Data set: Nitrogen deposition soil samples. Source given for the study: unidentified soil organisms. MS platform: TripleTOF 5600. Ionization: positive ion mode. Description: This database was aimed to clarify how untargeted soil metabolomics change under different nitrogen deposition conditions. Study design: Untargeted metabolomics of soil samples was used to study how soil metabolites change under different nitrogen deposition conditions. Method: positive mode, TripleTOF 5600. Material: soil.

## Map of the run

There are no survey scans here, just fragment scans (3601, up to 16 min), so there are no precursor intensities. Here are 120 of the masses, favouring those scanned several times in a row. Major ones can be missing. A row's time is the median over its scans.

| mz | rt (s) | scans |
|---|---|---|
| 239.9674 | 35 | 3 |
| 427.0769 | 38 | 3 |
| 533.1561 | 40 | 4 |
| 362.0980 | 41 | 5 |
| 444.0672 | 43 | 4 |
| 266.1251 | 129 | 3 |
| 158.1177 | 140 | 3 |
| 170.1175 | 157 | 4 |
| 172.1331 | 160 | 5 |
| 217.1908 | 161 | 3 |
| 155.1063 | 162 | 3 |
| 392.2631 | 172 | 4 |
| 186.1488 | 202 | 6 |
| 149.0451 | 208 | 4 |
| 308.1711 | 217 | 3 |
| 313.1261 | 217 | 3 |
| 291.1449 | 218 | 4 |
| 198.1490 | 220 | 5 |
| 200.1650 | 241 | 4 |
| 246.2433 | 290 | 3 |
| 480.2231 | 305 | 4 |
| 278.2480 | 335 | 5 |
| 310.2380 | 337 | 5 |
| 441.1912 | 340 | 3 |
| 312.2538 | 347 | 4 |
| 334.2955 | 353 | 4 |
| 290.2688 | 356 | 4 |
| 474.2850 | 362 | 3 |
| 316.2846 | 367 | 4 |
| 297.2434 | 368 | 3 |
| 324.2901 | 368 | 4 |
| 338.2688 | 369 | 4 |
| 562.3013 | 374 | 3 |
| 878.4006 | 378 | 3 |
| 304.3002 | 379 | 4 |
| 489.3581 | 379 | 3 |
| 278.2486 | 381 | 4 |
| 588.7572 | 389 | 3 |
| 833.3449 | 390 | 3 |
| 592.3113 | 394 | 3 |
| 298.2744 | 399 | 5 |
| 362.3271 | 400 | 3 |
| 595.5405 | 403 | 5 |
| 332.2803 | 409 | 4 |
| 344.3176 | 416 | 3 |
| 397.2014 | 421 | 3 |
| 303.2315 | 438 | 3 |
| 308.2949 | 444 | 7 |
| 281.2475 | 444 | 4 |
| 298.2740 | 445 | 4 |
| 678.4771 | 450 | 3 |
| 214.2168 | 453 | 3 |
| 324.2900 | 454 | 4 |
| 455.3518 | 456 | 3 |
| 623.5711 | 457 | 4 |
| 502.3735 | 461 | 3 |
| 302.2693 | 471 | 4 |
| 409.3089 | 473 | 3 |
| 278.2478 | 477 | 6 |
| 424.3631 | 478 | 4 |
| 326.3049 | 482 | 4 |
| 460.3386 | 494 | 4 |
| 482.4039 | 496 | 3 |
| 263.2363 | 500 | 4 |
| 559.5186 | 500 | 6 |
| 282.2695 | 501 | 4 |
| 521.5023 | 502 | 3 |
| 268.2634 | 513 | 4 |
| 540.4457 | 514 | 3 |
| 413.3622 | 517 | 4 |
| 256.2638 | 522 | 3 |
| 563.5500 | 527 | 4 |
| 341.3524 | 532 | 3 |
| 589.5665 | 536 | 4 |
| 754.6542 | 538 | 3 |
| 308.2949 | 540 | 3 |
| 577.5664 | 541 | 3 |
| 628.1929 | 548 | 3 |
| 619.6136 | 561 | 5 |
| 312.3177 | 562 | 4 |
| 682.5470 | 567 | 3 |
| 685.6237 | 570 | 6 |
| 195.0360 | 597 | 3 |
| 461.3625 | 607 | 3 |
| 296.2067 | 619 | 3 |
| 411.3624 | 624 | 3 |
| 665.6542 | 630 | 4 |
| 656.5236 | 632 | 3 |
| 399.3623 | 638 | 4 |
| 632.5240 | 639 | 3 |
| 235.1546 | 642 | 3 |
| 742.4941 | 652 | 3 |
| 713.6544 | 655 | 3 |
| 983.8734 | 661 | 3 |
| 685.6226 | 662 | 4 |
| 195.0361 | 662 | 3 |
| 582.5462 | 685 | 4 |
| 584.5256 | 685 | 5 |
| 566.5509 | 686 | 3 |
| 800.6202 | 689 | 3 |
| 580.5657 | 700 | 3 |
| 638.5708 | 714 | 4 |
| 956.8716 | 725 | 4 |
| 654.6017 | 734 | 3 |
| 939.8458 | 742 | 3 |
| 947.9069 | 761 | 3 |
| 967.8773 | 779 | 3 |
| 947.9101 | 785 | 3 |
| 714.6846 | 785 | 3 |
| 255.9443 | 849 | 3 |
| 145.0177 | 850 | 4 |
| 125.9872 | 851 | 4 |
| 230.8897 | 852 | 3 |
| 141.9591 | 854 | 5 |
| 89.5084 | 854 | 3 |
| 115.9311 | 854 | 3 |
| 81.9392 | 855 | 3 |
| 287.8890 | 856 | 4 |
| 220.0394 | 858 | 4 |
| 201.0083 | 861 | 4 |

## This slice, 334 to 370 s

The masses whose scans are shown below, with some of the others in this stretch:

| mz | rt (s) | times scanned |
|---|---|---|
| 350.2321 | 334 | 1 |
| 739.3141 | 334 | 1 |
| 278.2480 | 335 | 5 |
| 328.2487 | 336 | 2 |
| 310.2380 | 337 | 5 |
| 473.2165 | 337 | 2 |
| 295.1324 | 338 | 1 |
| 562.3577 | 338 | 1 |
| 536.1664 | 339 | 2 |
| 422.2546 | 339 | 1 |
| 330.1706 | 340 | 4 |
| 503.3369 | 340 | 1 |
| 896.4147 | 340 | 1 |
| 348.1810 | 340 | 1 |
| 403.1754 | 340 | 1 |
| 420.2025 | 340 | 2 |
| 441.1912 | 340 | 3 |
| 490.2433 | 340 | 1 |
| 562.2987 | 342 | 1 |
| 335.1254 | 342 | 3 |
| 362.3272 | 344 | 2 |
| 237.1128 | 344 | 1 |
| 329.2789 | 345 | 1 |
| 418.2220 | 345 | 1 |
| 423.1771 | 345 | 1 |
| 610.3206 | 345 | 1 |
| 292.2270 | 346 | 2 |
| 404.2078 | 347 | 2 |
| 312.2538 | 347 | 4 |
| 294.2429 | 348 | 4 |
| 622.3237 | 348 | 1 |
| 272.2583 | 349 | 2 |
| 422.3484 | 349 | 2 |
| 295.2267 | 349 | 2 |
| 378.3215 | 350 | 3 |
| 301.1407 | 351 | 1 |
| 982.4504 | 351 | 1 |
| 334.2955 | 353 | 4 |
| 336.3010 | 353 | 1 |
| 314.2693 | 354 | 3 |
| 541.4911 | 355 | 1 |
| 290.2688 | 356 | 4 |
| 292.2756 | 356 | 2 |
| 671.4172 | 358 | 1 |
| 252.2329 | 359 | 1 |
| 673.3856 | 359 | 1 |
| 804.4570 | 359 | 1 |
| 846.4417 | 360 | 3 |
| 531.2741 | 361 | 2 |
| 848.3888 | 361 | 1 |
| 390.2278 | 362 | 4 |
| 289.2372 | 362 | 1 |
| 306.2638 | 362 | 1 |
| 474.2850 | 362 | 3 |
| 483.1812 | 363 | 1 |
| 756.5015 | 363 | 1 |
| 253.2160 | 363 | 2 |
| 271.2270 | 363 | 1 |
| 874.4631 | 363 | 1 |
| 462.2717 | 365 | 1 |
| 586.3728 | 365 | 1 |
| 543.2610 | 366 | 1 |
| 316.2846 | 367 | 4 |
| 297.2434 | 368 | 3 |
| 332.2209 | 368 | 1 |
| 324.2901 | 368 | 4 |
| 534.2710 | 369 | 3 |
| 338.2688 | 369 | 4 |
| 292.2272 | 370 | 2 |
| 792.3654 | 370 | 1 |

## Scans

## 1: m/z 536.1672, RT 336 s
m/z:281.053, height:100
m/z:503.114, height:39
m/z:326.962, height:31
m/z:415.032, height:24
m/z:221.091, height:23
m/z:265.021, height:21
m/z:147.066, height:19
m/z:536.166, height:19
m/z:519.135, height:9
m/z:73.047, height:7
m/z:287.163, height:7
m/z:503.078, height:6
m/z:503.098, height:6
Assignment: Reads as siloxane background ion.

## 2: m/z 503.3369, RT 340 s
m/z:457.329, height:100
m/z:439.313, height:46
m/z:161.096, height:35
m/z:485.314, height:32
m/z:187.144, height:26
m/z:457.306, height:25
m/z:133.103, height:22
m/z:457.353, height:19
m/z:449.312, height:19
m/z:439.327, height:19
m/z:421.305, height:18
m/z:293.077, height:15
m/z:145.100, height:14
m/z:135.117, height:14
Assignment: Best ion formula, uncertain: C30H47O6+. A better scan would help confirm this.

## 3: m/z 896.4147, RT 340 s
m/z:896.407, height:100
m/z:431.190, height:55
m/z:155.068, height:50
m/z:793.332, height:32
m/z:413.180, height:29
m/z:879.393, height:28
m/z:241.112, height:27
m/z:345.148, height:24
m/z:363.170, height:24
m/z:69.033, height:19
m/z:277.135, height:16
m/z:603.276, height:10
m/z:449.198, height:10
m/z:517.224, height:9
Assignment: Best ion formula, uncertain: C40H66NO21+. A better scan would help confirm this.
Peak formulas, by exact mass:
  896.407 C40H66NO21+ (precursor)
  879.393 C40H63O21+
  793.332 C39H53O17+
  449.198 C27H29O6+
  345.148 C23H21O3+
  69.033 C4H5O+

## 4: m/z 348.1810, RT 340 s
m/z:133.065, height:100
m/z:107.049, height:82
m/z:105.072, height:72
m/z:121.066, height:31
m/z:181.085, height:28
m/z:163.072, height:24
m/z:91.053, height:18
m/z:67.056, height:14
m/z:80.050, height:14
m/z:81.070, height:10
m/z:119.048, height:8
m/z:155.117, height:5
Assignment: C19H26NO5+; most likely C19H22O5 as [M+NH4]+. No structure assigned.
Candidates for C19H22O5 [M+NH4]+, with the chance of each:
  OCC(O)COc1ccc(Cc2ccc(OCC3CO3)cc2)cc1 (0.18)
  OCC(O)COc1ccccc1Cc1ccccc1OCC1CO1 (0.06)
  OCC(O)COc1ccccc1Cc1ccc(OCC2CO2)cc1 (0.05)
  none of these (0.71)
Peak formulas, by exact mass:
  133.065 C9H9O+
  121.066 C8H9O+
  119.048 C8H7O+
  107.049 C7H7O+
  81.070 C6H9+
  67.056 C5H7+

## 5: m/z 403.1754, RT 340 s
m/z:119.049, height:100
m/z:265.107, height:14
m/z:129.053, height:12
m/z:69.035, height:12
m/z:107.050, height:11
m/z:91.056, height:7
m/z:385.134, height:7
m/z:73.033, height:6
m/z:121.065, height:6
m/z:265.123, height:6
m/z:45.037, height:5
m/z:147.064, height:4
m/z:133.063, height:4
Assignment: C22H27O7+; most likely C22H26O7 as [M+H]+. No structure assigned.
Candidates for C22H26O7 [M+H]+, with the chance of each:
  Cc1ccc(C2OC3COC(c4ccc(CO)cc4)OC3C(C(O)CO)O2)cc1 (in silico) (0.06)
  Cc1ccc(C2OCC3OC(c4ccc(CO)cc4)OC(C(O)CO)C3O2)cc1 (in silico) (0.04)
  Cc1ccc(C(=O)OCC(O)C(O)C(O)C2COC(c3ccc(C)cc3)O2)cc1 (in silico) (0.04)
  none of these (0.86)
Peak formulas, by exact mass:
  265.123 C18H17O2+
  265.107 C14H17O5+
  147.064 C6H11O4+
  121.065 C8H9O+
  119.049 C8H7O+
  107.050 C7H7O+
  91.056 C7H7+
  69.035 C4H5O+

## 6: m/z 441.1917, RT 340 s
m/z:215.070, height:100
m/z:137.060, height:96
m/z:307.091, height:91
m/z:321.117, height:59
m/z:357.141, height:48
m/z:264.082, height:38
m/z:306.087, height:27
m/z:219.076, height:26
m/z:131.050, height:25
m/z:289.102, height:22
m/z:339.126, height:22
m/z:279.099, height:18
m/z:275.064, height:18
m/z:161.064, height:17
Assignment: Best ion formula, uncertain: C25H29O7+. A better scan would help confirm this.

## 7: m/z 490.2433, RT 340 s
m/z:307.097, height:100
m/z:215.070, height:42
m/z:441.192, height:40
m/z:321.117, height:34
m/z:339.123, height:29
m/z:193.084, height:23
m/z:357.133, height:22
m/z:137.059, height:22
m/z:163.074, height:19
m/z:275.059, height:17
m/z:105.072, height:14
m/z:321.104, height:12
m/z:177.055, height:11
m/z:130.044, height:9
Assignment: C26H36NO8+; most likely C26H32O8 as [M+NH4]+. No structure assigned.

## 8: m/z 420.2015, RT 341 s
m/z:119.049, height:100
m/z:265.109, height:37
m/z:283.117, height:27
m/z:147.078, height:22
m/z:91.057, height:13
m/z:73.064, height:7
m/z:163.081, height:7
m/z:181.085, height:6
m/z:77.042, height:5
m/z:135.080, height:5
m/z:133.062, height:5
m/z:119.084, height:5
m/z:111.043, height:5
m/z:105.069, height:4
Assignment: Elutes with scan 5, and together they fit one molecule, C22H26O7, as [M+H]+ there and [M+NH4]+ here. That would make the ion C22H30NO7+.
Peak formulas, by exact mass:
  283.117 C14H19O6+
  265.109 C14H17O5+
  181.085 C10H13O3+
  135.080 C9H11O+
  119.049 C8H7O+
  111.043 C6H7O2+
  105.069 C8H9+
  73.064 C4H9O+

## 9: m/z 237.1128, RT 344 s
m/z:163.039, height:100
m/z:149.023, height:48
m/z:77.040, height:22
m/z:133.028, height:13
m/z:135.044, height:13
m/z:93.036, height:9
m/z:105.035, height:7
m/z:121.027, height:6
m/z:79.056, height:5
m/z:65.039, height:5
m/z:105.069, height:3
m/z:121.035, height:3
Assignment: C13H17O4+; most likely C13H16O4 as [M+H]+. No structure assigned. Class: Benzene and substituted derivatives.
Candidates for C13H16O4 [M+H]+, with the chance of each:
  Butyl methyl phthalate, CCCCOC(=O)c1ccccc1C(=O)OC (0.34)
  none of these (0.66)
Peak formulas, by exact mass:
  163.039 C9H7O3+
  149.023 C8H5O3+
  135.044 C8H7O2+
  133.028 C8H5O2+
  105.035 C7H5O+
  77.040 C6H5+
  65.039 C5H5+

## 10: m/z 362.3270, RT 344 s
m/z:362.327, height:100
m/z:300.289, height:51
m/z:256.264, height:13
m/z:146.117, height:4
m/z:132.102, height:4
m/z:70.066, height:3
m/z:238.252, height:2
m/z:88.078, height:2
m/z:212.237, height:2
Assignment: Tentatively CCCCCCCCCCCCN(CCOCCO)CCOCCO or a related isomer (C20H43NO4, [M+H]+).
Peak formulas, by exact mass:
  362.327 C20H44NO4+ (precursor)
  300.289 C18H38NO2+
  256.264 C16H34NO+
  146.117 C7H16NO2+
  132.102 C6H14NO2+
  70.066 C4H8N+

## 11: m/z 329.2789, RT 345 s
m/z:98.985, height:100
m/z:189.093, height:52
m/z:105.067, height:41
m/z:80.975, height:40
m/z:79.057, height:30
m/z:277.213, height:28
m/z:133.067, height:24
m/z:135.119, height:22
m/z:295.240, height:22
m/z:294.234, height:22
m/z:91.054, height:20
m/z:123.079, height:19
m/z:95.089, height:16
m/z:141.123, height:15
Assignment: Best ion formula, uncertain: C18H37N2O3+. Another ion of the same compound would help confirm this. Some main peaks are unassigned, so the spectrum may be mixed.

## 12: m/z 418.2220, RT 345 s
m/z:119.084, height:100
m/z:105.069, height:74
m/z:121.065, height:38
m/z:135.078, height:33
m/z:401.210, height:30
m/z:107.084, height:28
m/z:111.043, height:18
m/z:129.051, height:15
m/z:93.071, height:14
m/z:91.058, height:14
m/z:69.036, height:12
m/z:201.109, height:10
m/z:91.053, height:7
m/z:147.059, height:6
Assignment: C23H32NO6+; most likely C23H28O6 as [M+NH4]+. No structure assigned. A better scan would help confirm this.
Candidates for C23H28O6 [M+NH4]+, with the chance of each:
  Cc1ccc(C2OCC3OC(c4ccc(C)c(C)c4)OC(C(O)CO)C3O2)cc1 (0.08)
  CCc1ccc(C2OC3COC(c4ccc(C)cc4)OC3C(C(O)CO)O2)cc1 (0.05)
  Cc1ccc(C2OC3COC(c4ccc(C)c(C)c4)OC3C(C(O)CO)O2)cc1 (0.04)
  CCc1ccc(C2OCC3OC(c4ccc(C)cc4)OC(C(O)CO)C3O2)cc1 (0.03)
  none of these (0.80)
Peak formulas, by exact mass:
  121.065 C8H9O+
  119.084 C9H11+
  111.043 C6H7O2+
  105.069 C8H9+
  93.071 C7H9+

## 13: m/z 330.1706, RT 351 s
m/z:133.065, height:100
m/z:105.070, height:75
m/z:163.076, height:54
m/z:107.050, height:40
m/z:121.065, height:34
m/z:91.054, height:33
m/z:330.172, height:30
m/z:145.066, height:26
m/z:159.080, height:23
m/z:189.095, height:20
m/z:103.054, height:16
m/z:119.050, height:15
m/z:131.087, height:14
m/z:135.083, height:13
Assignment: Formula C19H20O4, ion [M+NH4]+. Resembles 2,2`-{Methylenebis[(4,1-phenylene)oxymethylene]}bis(oxirane) (c1cc(OCC2CO2)ccc1Cc1ccc(OCC2CO2)cc1) but not peak for peak; possibly an isomer.
Peak formulas, by exact mass:
  330.172 C19H24NO4+ (precursor)
  163.076 C10H11O2+
  159.080 C11H11O+
  145.066 C10H9O+
  133.065 C9H9O+
  121.065 C8H9O+
  107.050 C7H7O+
  103.054 C8H7+
  91.054 C7H7+

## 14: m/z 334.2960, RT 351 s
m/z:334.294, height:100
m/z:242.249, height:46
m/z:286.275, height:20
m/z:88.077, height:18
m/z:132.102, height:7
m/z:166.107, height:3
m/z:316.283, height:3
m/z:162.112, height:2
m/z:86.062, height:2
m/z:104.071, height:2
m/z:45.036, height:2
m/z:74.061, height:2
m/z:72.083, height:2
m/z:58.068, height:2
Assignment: C18H40NO4+; most likely C18H39NO4 as [M+H]+. No structure assigned.
Candidates for C18H39NO4 [M+H]+, with the chance of each:
  CCCCCCCCCCCC[N+]([O-])(CCO)CCOCCO (in silico) (0.12)
  3-[2,3-dihydroxypropyl(dodecyl)amino]propane-1,2-diol, CCCCCCCCCCCCN(CC(O)CO)CC(O)CO (0.11)
  none of these (0.77)
Peak formulas, by exact mass:
  334.294 C18H40NO4+ (precursor)
  316.283 C18H38NO3+
  286.275 C17H36NO2+
  242.249 C15H32NO+
  166.107 C6H16NO4+
  162.112 C7H16NO3+
  132.102 C6H14NO2+
  104.071 C4H10NO2+
  88.077 C4H10NO+

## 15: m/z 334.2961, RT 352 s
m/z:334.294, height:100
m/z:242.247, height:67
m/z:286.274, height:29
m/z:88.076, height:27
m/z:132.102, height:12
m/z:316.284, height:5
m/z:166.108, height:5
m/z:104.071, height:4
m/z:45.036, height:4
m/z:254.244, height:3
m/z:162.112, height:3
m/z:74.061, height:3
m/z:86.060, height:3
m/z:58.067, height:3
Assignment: C18H40NO4+; most likely C18H39NO4 as [M+H]+. No structure assigned.
Candidates for C18H39NO4 [M+H]+, with the chance of each:
  CCCCCCCCCCCC[N+]([O-])(CCO)CCOCCO (in silico) (0.12)
  3-[2,3-dihydroxypropyl(dodecyl)amino]propane-1,2-diol, CCCCCCCCCCCCN(CC(O)CO)CC(O)CO (0.11)
  none of these (0.77)
Peak formulas, by exact mass:
  334.294 C18H40NO4+ (precursor)
  316.284 C18H38NO3+
  286.274 C17H36NO2+
  242.247 C15H32NO+
  166.108 C6H16NO4+
  162.112 C7H16NO3+
  132.102 C6H14NO2+
  104.071 C4H10NO2+
  88.076 C4H10NO+
  86.060 C4H8NO+
  74.061 C3H8NO+

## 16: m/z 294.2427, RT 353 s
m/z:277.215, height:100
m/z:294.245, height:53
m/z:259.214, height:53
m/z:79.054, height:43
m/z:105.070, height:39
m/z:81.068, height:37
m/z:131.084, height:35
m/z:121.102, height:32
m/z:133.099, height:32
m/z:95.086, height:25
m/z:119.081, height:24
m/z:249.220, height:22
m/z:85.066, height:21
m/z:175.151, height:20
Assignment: Ion formula C18H32NO2+; adduct and structure open.
Peak formulas, by exact mass:
  294.245 C18H32NO2+ (precursor)
  277.215 C18H29O2+
  121.102 C9H13+
  105.070 C8H9+
  95.086 C7H11+
  85.066 C5H9O+
  79.054 C6H7+

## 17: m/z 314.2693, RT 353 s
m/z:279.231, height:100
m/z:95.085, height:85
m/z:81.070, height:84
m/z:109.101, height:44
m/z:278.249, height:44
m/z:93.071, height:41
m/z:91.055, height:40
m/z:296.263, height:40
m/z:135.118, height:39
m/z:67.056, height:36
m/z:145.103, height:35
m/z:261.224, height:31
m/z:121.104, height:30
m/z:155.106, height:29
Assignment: Ion formula C18H36NO3+; adduct and structure open.
Peak formulas, by exact mass:
  279.231 C18H31O2+
  278.249 C18H32NO+
  261.224 C18H29O+
  155.106 C9H15O2+
  145.103 C11H13+
  135.118 C10H15+
  109.101 C8H13+
  95.085 C7H11+
  93.071 C7H9+
  91.055 C7H7+
  81.070 C6H9+
  67.056 C5H7+

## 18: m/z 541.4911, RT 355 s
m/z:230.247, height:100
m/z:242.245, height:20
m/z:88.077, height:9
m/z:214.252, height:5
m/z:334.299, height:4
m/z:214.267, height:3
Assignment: Fragments with one fitting formula: 88.077 C4H10NO+. Tentative formulas, best first: C32H65N2O4+, score 0.12.

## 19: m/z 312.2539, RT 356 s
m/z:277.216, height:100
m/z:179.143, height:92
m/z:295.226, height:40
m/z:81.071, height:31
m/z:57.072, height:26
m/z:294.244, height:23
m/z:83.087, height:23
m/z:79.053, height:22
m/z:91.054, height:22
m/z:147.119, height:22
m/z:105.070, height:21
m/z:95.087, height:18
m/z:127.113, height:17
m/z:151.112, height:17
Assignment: Ion formula C18H34NO3+; adduct and structure open.
Peak formulas, by exact mass:
  295.226 C18H31O3+
  294.244 C18H32NO2+
  277.216 C18H29O2+
  179.143 C12H19O+
  151.112 C10H15O+
  147.119 C11H15+
  127.113 C8H15O+
  105.070 C8H9+
  95.087 C7H11+
  91.054 C7H7+
  83.087 C6H11+
  81.071 C6H9+
  79.053 C6H7+

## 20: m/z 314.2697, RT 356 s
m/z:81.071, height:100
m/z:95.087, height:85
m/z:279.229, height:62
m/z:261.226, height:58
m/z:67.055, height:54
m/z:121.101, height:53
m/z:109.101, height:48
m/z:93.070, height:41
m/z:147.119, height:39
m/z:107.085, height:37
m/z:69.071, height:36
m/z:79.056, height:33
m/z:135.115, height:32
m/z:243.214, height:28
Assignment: Ion formula C18H36NO3+; adduct and structure open.
Peak formulas, by exact mass:
  147.119 C11H15+
  121.101 C9H13+
  109.101 C8H13+
  107.085 C8H11+
  93.070 C7H9+
  81.071 C6H9+
  79.056 C6H7+
  69.071 C5H9+
  67.055 C5H7+

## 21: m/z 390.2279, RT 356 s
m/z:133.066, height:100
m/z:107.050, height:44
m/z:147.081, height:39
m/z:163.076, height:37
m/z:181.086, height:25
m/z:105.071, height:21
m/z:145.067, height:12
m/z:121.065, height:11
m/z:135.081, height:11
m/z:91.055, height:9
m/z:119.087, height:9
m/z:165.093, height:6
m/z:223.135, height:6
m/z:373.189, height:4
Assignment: Ion formula C22H32NO5+; adduct and structure open.
Peak formulas, by exact mass:
  223.135 C13H19O3+
  181.086 C10H13O3+
  165.093 C10H13O2+
  163.076 C10H11O2+
  147.081 C10H11O+
  135.081 C9H11O+
  133.066 C9H9O+
  121.065 C8H9O+
  119.087 C9H11+
  107.050 C7H7O+
  105.071 C8H9+
  91.055 C7H7+

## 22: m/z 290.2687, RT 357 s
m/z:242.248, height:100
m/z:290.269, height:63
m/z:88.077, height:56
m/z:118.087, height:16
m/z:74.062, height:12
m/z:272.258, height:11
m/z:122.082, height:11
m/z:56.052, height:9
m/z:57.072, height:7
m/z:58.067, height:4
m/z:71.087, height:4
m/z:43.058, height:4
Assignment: Ion formula C16H36NO3+; adduct and structure open.
Peak formulas, by exact mass:
  290.269 C16H36NO3+ (precursor)
  272.258 C16H34NO2+
  242.248 C15H32NO+
  122.082 C4H12NO3+
  118.087 C5H12NO2+
  88.077 C4H10NO+
  74.062 C3H8NO+
  71.087 C5H11+

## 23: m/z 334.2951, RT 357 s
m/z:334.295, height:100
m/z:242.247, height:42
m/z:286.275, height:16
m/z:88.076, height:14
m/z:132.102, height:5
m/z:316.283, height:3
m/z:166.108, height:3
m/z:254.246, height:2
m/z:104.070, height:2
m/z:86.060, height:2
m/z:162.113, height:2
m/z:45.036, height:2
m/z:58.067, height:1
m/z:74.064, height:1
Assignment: C18H40NO4+; most likely C18H39NO4 as [M+H]+. No structure assigned.
Candidates for C18H39NO4 [M+H]+, with the chance of each:
  CCCCCCCCCCCC[N+]([O-])(CCO)CCOCCO (in silico) (0.12)
  3-[2,3-dihydroxypropyl(dodecyl)amino]propane-1,2-diol, CCCCCCCCCCCCN(CC(O)CO)CC(O)CO (0.11)
  none of these (0.77)
Peak formulas, by exact mass:
  334.295 C18H40NO4+ (precursor)
  316.283 C18H38NO3+
  286.275 C17H36NO2+
  242.247 C15H32NO+
  166.108 C6H16NO4+
  162.113 C7H16NO3+
  132.102 C6H14NO2+
  104.070 C4H10NO2+
  88.076 C4H10NO+
  86.060 C4H8NO+

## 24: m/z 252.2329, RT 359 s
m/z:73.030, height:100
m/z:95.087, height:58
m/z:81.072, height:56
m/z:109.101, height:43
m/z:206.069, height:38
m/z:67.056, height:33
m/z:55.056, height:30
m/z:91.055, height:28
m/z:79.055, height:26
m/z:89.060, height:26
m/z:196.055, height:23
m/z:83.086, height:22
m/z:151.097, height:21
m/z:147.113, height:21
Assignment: Ion formula C16H30NO+; adduct and structure open. A better scan would help confirm this. Some main peaks are unassigned, so the spectrum may be mixed.

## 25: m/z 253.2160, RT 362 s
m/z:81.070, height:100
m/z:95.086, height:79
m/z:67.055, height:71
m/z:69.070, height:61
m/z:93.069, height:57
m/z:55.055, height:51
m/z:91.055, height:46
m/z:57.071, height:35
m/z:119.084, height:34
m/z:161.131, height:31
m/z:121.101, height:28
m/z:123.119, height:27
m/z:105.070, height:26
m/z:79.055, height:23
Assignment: Ion formula C16H29O2+; adduct and structure open.
Peak formulas, by exact mass:
  121.101 C9H13+
  105.070 C8H9+
  95.086 C7H11+
  93.069 C7H9+
  91.055 C7H7+
  81.070 C6H9+
  79.055 C6H7+
  69.070 C5H9+
  67.055 C5H7+
  57.071 C4H9+
  55.055 C4H7+

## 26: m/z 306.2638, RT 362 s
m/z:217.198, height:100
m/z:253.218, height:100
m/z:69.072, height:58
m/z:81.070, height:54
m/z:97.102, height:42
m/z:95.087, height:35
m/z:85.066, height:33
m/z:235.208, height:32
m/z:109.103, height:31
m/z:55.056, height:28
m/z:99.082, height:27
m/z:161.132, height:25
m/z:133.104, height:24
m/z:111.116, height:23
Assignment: Tentatively 8,16-dihydroxyhexadecanoic acid, O=C(O)CCCCCCC(O)CCCCCCCCO or a related isomer (C16H32O4, [M+NH4]+).
Peak formulas, by exact mass:
  253.218 C16H29O2+
  235.208 C16H27O+
  217.198 C16H25+
  161.132 C12H17+
  111.116 C8H15+
  109.103 C8H13+
  99.082 C6H11O+
  97.102 C7H13+
  95.087 C7H11+
  85.066 C5H9O+
  81.070 C6H9+
  69.072 C5H9+

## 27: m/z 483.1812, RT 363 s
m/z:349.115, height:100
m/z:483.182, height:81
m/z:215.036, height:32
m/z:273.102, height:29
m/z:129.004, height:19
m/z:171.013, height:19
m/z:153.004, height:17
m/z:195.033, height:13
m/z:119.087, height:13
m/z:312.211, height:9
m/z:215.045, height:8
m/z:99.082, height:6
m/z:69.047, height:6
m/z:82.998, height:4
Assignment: Fragments with one fitting formula: 119.087 C9H11+, 99.082 C6H11O+.

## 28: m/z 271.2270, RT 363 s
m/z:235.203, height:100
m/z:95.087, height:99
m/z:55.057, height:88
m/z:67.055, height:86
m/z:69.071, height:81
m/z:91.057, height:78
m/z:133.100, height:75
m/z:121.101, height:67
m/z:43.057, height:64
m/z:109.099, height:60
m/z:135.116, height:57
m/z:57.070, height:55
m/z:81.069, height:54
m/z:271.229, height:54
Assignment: Ion formula C16H31O3+; adduct and structure open. Class: Fatty Acyls.
Peak formulas, by exact mass:
  271.229 C16H31O3+ (precursor)
  135.116 C10H15+
  121.101 C9H13+
  95.087 C7H11+
  81.069 C6H9+
  69.071 C5H9+
  67.055 C5H7+
  57.070 C4H9+

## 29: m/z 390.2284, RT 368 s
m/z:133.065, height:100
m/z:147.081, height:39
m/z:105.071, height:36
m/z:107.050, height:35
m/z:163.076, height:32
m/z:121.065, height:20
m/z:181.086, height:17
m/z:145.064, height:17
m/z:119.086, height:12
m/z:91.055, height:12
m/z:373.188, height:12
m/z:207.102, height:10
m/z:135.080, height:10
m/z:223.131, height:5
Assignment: Ion formula C22H32NO5+; adduct and structure open.
Peak formulas, by exact mass:
  207.102 C12H15O3+
  181.086 C10H13O3+
  163.076 C10H11O2+
  147.081 C10H11O+
  145.064 C10H9O+
  135.080 C9H11O+
  133.065 C9H9O+
  121.065 C8H9O+
  119.086 C9H11+
  107.050 C7H7O+
  105.071 C8H9+
  91.055 C7H7+

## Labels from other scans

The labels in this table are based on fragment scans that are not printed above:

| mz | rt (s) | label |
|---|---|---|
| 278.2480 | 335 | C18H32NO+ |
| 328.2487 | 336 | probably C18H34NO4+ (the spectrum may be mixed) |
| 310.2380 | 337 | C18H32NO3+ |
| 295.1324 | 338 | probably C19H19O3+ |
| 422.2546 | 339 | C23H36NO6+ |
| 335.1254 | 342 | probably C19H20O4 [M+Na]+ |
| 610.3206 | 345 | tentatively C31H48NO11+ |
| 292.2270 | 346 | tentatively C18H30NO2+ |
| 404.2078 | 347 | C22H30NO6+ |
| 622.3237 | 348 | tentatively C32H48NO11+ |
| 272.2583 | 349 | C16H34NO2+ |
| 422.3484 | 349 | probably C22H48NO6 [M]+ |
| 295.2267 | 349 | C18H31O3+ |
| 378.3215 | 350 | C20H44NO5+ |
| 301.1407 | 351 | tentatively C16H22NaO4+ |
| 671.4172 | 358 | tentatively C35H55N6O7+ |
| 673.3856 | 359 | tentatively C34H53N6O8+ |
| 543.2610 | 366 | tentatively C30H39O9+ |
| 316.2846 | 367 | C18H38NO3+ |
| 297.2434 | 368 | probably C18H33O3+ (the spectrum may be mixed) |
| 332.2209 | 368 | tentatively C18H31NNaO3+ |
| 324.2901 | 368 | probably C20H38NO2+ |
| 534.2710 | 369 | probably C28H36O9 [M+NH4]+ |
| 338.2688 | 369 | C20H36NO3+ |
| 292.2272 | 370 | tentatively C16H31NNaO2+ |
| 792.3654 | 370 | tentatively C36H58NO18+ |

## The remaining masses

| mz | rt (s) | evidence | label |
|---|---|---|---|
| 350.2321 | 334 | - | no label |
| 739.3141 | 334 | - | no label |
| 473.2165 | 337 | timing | probably [M+H]+ of the molecule that gives 490.2433 (C26H32O8) |
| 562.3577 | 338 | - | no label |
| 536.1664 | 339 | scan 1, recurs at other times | probably a siloxane background ion (perhaps background, or a peak's tail) |
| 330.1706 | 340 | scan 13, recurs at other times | tentatively 2,2`-{Methylenebis[(4,1-phenylene)oxymethylene]}bis(oxirane) or an isomer, C19H20O4 [M+NH4]+, usually a lab contaminant (perhaps background, or a peak's tail) |
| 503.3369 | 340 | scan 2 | tentatively C30H47O6+ |
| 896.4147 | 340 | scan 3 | tentatively C40H66NO21+ |
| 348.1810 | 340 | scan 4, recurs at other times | probably C19H22O5 [M+NH4]+ (perhaps background, or a peak's tail) |
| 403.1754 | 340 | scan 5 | probably C22H26O7 [M+H]+ |
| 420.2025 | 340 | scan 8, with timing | probably [M+NH4]+ of the molecule that gives 403.1754 (C22H26O7) |
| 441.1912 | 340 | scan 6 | tentatively C25H29O7+ |
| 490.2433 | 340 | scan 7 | probably C26H32O8 [M+NH4]+ |
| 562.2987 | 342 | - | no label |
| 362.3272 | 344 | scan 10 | tentatively CCCCCCCCCCCCN(CCOCCO)CCOCCO or an isomer, C20H43NO4 [M+H]+, usually a lab contaminant |
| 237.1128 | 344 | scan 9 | probably C13H16O4 [M+H]+ |
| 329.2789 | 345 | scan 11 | tentatively C18H37N2O3+ (the spectrum may be mixed) |
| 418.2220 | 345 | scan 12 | probably C23H28O6 [M+NH4]+ |
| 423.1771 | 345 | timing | probably [M+Na]+ of the molecule that gives 418.2220 (C23H28O6) |
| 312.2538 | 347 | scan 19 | C18H34NO3+ |
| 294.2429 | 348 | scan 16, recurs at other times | C18H32NO2+ (perhaps background, or a peak's tail) |
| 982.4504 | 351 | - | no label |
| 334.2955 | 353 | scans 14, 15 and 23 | probably C18H39NO4 [M+H]+ |
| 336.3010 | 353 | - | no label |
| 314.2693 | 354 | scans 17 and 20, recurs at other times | C18H36NO3+ (perhaps background, or a peak's tail) |
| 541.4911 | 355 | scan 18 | no label |
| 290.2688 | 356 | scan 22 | C16H36NO3+ |
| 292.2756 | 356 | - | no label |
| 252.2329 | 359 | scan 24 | probably C16H30NO+ (the spectrum may be mixed) |
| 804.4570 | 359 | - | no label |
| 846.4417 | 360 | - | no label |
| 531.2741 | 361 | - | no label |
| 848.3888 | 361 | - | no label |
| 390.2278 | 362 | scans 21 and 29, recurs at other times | C22H32NO5+ (perhaps background, or a peak's tail) |
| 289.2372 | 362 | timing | probably [M+H]+ of the molecule that gives 306.2638 (tentatively 8,16-dihydroxyhexadecanoic acid or an isomer) |
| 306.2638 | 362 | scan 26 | tentatively 8,16-dihydroxyhexadecanoic acid or an isomer, C16H32O4 [M+NH4]+ |
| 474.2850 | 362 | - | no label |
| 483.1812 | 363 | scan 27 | no label |
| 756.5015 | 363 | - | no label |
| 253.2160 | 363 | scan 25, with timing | probably [M+H-2H2O]+ of the molecule that gives 306.2638 (tentatively 8,16-dihydroxyhexadecanoic acid or an isomer) |
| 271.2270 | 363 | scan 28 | C16H31O3+ |
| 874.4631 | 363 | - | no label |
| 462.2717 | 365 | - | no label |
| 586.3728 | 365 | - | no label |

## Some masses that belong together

- At 340 s, 2 masses probably come from one molecule, C22H26O7: 403.1754 [M+H]+ and 420.2025 [M+NH4]+.
- At 340 s, 2 masses probably come from one molecule, C26H32O8: 490.2433 [M+NH4]+ and 473.2165 [M+H]+.
- At 345 s, 2 masses probably come from one molecule, C23H28O6: 418.2220 [M+NH4]+ and 423.1771 [M+Na]+.
- At 362 s, 3 masses probably come from one molecule, tentatively 8,16-dihydroxyhexadecanoic acid or an isomer (C16H32O4): 306.2638 [M+NH4]+, 289.2372 [M+H]+ and 253.2160 [M+H-2H2O]+.